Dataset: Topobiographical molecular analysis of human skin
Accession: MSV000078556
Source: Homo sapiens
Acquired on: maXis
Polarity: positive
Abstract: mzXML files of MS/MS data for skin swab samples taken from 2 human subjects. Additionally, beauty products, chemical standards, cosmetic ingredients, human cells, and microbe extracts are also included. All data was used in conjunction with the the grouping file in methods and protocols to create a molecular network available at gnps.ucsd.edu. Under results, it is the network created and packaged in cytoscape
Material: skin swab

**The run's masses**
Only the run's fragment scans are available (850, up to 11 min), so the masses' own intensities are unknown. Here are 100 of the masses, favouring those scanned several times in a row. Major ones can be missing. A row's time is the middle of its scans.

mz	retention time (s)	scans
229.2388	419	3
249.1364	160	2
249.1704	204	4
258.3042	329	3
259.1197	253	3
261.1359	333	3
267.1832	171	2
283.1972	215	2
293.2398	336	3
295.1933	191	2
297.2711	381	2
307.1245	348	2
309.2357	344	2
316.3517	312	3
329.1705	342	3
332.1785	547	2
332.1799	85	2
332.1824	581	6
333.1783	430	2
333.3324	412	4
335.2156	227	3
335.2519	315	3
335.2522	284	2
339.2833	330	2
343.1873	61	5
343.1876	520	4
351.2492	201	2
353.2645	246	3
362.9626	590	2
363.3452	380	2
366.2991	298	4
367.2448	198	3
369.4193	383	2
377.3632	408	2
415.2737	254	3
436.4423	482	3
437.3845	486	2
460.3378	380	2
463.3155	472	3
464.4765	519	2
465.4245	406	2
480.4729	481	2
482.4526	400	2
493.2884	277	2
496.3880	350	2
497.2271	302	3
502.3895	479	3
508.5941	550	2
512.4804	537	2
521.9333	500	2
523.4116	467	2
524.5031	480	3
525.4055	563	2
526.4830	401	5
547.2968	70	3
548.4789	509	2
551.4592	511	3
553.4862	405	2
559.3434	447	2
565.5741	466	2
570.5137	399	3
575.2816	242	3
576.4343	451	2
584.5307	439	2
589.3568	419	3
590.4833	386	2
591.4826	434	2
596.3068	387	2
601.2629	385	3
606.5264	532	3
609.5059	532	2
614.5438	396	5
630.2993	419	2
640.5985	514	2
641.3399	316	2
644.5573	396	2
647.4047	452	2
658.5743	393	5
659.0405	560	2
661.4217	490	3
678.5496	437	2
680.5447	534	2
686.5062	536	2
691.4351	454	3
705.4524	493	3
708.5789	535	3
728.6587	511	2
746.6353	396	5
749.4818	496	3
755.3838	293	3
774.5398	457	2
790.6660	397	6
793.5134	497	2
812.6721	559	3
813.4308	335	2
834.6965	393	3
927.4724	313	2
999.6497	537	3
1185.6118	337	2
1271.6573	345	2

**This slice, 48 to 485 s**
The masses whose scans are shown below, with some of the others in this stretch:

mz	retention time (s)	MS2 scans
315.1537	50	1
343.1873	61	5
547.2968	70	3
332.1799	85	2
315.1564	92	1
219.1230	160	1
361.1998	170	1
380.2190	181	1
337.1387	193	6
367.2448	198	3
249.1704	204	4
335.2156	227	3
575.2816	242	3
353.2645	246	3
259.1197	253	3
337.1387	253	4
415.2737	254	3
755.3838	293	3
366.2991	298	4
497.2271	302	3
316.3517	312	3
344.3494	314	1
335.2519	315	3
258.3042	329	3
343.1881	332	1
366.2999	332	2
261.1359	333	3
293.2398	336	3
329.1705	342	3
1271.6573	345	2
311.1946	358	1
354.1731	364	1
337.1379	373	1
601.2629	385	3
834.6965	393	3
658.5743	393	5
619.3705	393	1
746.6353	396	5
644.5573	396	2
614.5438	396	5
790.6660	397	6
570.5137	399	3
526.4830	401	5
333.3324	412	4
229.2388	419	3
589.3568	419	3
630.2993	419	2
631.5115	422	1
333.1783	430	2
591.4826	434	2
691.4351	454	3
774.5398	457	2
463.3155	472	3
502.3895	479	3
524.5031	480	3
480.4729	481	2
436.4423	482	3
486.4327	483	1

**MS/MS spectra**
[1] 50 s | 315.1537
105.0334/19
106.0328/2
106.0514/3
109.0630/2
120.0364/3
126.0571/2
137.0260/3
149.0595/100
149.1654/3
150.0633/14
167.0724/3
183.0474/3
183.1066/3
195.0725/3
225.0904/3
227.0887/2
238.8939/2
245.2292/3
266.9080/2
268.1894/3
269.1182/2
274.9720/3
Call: Tentative composition C17H24NaO4+. Estimated probability 0.54.
Annotated peaks: 149.0595: C9H9O2+ | 105.0334: C7H5O+
Structure candidates for C17H24O4 [M+Na]+, most likely first: 2-octanoyloxyethyl benzoate, CCCCCCCC(=O)OCCOC(=O)c1ccccc1 0.19 | 2-(2-ethylhexanoyloxy)ethyl benzoate, CCCCC(CC)C(=O)OCCOC(=O)c1ccccc1 0.05 | other 0.76

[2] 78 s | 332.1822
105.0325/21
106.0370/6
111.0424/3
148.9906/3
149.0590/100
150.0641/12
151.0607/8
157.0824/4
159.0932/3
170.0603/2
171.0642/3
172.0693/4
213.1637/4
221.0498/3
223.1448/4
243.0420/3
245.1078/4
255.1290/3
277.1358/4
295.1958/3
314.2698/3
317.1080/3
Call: Tentative composition C19H26NO4+. A better scan would help confirm this. Estimated probability 0.74.
Annotated peaks: 149.0590: C9H9O2+ | 105.0325: C7H5O+

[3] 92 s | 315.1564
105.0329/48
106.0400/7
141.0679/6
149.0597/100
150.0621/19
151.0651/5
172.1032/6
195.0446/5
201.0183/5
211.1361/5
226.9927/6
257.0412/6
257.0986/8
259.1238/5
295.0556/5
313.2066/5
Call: Tentative composition C19H23O4+. A better scan would help confirm this. Estimated probability 0.66.
Annotated peaks: 149.0597: C9H9O2+ | 141.0679: C11H9+ | 105.0329: C7H5O+
Structure candidates for C19H22O4 [M+H]+, most likely first: 2-(4-butoxyphenoxy)ethyl benzoate, CCCCOc1ccc(OCCOC(=O)c2ccccc2)cc1 0.09 | 2-[1-(4-ethylphenoxy)ethoxy]ethyl benzoate, CCc1ccc(OC(C)OCCOC(=O)c2ccccc2)cc1 0.03 | 2-[2-(1-phenylethoxy)ethoxy]ethyl benzoate, CC(OCCOCCOC(=O)c1ccccc1)c1ccccc1 0.03 | other 0.85

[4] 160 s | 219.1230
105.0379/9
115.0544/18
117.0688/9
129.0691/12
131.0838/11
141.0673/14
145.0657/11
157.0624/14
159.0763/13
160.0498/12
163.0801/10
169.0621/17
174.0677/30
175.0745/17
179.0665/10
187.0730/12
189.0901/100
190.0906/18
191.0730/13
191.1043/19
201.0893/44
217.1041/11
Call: Tentative composition C10H19O5+. A better scan would help confirm this. Much of the strong signal is not assigned to this ion.

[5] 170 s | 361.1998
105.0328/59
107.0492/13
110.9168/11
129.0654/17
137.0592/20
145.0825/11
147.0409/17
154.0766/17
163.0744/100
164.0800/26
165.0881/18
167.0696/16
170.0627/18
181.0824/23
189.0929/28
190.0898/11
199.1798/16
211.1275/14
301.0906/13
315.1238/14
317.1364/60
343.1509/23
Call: Tentative composition C21H29O5+.

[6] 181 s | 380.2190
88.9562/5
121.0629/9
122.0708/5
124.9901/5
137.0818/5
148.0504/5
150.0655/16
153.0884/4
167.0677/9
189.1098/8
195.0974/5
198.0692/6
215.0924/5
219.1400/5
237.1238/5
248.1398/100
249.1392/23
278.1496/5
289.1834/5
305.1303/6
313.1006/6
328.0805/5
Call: Tentative composition C19H30N3O5+. A better scan would help confirm this. Estimated probability 0.79.
Annotated peaks: 278.1496: C14H20N3O3+ | 249.1392: C17H17N2+ | 195.0974: C6H15N2O5+ | 150.0655: C7H8N3O+ | 148.0504: C7H6N3O+ | 137.0818: C5H13O4+ | 122.0708: C6H8N3+

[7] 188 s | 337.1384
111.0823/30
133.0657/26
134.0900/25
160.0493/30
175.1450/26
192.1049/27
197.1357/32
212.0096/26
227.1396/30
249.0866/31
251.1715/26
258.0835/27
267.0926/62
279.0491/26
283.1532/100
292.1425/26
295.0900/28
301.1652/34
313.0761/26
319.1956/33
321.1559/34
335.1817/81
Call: Tentative composition C19H22NaO4+. Another ion of the same compound would help confirm this.

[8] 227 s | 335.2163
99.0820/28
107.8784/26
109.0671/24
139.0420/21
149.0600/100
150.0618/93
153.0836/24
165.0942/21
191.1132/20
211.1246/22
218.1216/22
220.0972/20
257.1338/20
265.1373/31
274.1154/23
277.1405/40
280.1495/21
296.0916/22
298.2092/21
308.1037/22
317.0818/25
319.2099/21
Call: Tentative composition C18H32NaO4+. Another ion of the same compound would help confirm this.

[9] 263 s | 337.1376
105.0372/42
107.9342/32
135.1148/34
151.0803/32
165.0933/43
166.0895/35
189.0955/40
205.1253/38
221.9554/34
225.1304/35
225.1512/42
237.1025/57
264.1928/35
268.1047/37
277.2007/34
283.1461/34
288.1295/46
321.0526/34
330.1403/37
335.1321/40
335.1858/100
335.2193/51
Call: Tentative composition C19H22NaO4+. Another ion of the same compound would help confirm this.

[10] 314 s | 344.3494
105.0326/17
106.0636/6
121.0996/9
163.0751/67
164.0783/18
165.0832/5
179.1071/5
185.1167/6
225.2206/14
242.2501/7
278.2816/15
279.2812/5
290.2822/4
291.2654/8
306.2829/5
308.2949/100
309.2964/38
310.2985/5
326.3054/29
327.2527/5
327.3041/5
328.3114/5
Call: Tentative composition C21H46NO2+. A better scan would help confirm this. Much of the strong signal is not assigned to this ion.

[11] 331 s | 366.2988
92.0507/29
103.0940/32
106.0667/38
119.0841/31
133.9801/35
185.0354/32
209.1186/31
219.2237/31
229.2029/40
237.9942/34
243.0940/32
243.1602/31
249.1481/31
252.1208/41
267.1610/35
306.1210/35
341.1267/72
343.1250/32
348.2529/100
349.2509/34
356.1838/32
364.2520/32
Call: Tentative composition C22H40NO3+. This spectrum alone may not be enough to confirm it.

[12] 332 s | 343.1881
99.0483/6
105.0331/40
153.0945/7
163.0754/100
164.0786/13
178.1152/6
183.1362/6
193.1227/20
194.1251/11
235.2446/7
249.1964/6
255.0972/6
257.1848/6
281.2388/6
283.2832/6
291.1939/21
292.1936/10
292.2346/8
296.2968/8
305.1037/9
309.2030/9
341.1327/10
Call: Tentative composition C21H27O4+. A better scan would help confirm this. Estimated probability 0.68.
Annotated peaks: 255.0972: C16H15O3+ loss of C5H12O | 193.1227: C12H17O2+ | 183.1362: C11H19O2+ | 163.0754: C10H11O2+ | 105.0331: C7H5O+

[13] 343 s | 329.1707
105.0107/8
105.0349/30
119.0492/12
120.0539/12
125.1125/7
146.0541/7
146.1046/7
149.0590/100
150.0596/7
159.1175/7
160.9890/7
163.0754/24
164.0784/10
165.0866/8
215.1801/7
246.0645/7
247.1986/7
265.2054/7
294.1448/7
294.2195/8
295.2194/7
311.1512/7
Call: Tentative composition C20H25O4+. A better scan would help confirm this. Estimated probability 0.90.
Annotated peaks: 215.1801: C16H23+ | 163.0754: C10H11O2+ | 159.1175: C12H15+ | 149.0590: C9H9O2+ | 119.0492: C8H7O+

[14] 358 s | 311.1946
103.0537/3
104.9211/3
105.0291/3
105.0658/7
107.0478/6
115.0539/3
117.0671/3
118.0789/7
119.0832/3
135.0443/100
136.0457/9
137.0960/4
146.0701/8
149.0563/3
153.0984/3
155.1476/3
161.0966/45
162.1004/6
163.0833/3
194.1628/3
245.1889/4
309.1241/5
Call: Tentative composition C16H27N2O4+. This spectrum alone may not be enough to confirm it. Estimated probability 0.70.
Annotated peaks: 161.0966: C11H13O+ | 135.0443: C8H7O2+ | 107.0478: C7H7O+ | 105.0658: C3H9N2O2+

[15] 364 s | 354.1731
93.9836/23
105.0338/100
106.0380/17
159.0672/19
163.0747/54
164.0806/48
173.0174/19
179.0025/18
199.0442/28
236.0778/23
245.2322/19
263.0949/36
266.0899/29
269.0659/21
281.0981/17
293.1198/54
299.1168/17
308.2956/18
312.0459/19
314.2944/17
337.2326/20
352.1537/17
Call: Tentative composition C21H24NO4+. A better scan would help confirm this.

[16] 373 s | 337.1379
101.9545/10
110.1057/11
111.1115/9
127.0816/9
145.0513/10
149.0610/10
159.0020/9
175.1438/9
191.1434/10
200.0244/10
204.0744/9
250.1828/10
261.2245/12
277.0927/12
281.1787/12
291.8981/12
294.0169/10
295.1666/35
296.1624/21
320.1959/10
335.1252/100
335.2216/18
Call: Tentative composition C19H22NaO4+. Another ion of the same compound would help confirm this.

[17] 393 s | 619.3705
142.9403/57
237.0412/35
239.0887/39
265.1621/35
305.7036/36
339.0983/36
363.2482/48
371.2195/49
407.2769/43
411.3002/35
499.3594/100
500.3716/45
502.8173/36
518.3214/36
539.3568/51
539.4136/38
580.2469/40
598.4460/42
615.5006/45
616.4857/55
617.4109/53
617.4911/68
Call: Ion formula C28H59O12S+; adduct and structure open. A better scan would help confirm this.

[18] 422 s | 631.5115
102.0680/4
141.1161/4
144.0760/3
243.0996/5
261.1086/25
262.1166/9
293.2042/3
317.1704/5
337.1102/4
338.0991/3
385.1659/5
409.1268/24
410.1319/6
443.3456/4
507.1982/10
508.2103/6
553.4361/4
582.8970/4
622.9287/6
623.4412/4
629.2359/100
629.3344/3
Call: Tentative composition C31H71N2O10+. Another ion of the same compound would help confirm this. Much of the strong signal is not assigned to this ion.

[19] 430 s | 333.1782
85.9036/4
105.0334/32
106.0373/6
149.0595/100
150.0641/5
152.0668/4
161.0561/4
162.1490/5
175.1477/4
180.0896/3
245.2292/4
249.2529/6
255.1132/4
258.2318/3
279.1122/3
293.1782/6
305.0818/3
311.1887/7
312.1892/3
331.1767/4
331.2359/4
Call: Likely formula C18H24N2O4 ([M+H]+, ion C18H25N2O4+). A better scan would help confirm this. Estimated probability 0.76.
Annotated peaks: 162.1490: C8H20NO2+ | 161.0561: C5H9N2O4+ | 149.0595: C9H9O2+ | 105.0334: C7H5O+

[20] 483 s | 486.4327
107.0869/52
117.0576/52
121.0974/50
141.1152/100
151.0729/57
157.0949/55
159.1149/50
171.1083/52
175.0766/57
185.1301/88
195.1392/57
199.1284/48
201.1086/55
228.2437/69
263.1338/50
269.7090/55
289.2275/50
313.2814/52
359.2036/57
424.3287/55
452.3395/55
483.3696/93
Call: Tentative composition C32H56NO2+.

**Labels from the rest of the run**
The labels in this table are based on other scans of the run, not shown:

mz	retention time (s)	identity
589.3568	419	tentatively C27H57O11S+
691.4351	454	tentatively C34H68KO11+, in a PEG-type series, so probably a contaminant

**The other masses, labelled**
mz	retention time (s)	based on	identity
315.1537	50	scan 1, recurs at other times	tentatively C17H24NaO4+ (perhaps background, or a peak's tail)
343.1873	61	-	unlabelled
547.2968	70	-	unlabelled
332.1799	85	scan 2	tentatively C19H26NO4+
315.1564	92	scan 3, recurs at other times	tentatively C19H23O4+ (perhaps background, or a peak's tail)
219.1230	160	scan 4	tentatively C10H19O5+ (the spectrum may be mixed)
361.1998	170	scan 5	tentatively C21H29O5+
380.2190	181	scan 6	tentatively C19H30N3O5+
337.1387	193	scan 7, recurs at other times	tentatively C19H22NaO4+ (perhaps background, or a peak's tail)
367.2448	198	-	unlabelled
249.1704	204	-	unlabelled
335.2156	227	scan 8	tentatively C18H32NaO4+
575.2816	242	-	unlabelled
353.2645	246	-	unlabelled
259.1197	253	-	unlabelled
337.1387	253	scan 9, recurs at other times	tentatively C19H22NaO4+ (perhaps background, or a peak's tail)
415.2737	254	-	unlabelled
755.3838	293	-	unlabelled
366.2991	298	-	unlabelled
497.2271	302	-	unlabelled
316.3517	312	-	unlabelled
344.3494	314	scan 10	tentatively C21H46NO2+ (the spectrum may be mixed)
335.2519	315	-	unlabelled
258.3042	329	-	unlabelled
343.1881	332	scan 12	tentatively C21H27O4+
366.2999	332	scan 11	tentatively C22H40NO3+
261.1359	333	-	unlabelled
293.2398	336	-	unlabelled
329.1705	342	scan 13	tentatively C20H25O4+
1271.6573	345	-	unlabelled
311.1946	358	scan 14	tentatively C16H27N2O4+
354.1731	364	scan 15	tentatively C21H24NO4+
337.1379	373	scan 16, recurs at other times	tentatively C19H22NaO4+ (perhaps background, or a peak's tail)
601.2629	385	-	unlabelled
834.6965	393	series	likely a PEG-type polymer or detergent, one of a series with steps of C2H4O
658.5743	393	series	likely a PEG-type polymer or detergent, one of a series with steps of C2H4O
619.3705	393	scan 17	probably C28H59O12S+
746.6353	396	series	likely a PEG-type polymer or detergent, one of a series with steps of C2H4O
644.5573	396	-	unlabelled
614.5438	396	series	likely a PEG-type polymer or detergent, one of a series with steps of C2H4O
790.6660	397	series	likely a PEG-type polymer or detergent, one of a series with steps of C2H4O
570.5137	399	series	likely a PEG-type polymer or detergent, one of a series with steps of C2H4O
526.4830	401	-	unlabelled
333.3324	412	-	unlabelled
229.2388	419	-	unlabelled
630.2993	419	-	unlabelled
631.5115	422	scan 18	tentatively C31H71N2O10+ (the spectrum may be mixed)
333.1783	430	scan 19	probably C18H24N2O4 [M+H]+
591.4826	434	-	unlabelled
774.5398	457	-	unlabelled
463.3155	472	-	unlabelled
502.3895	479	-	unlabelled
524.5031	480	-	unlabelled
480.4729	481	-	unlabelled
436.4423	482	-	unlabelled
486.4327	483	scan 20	tentatively C32H56NO2+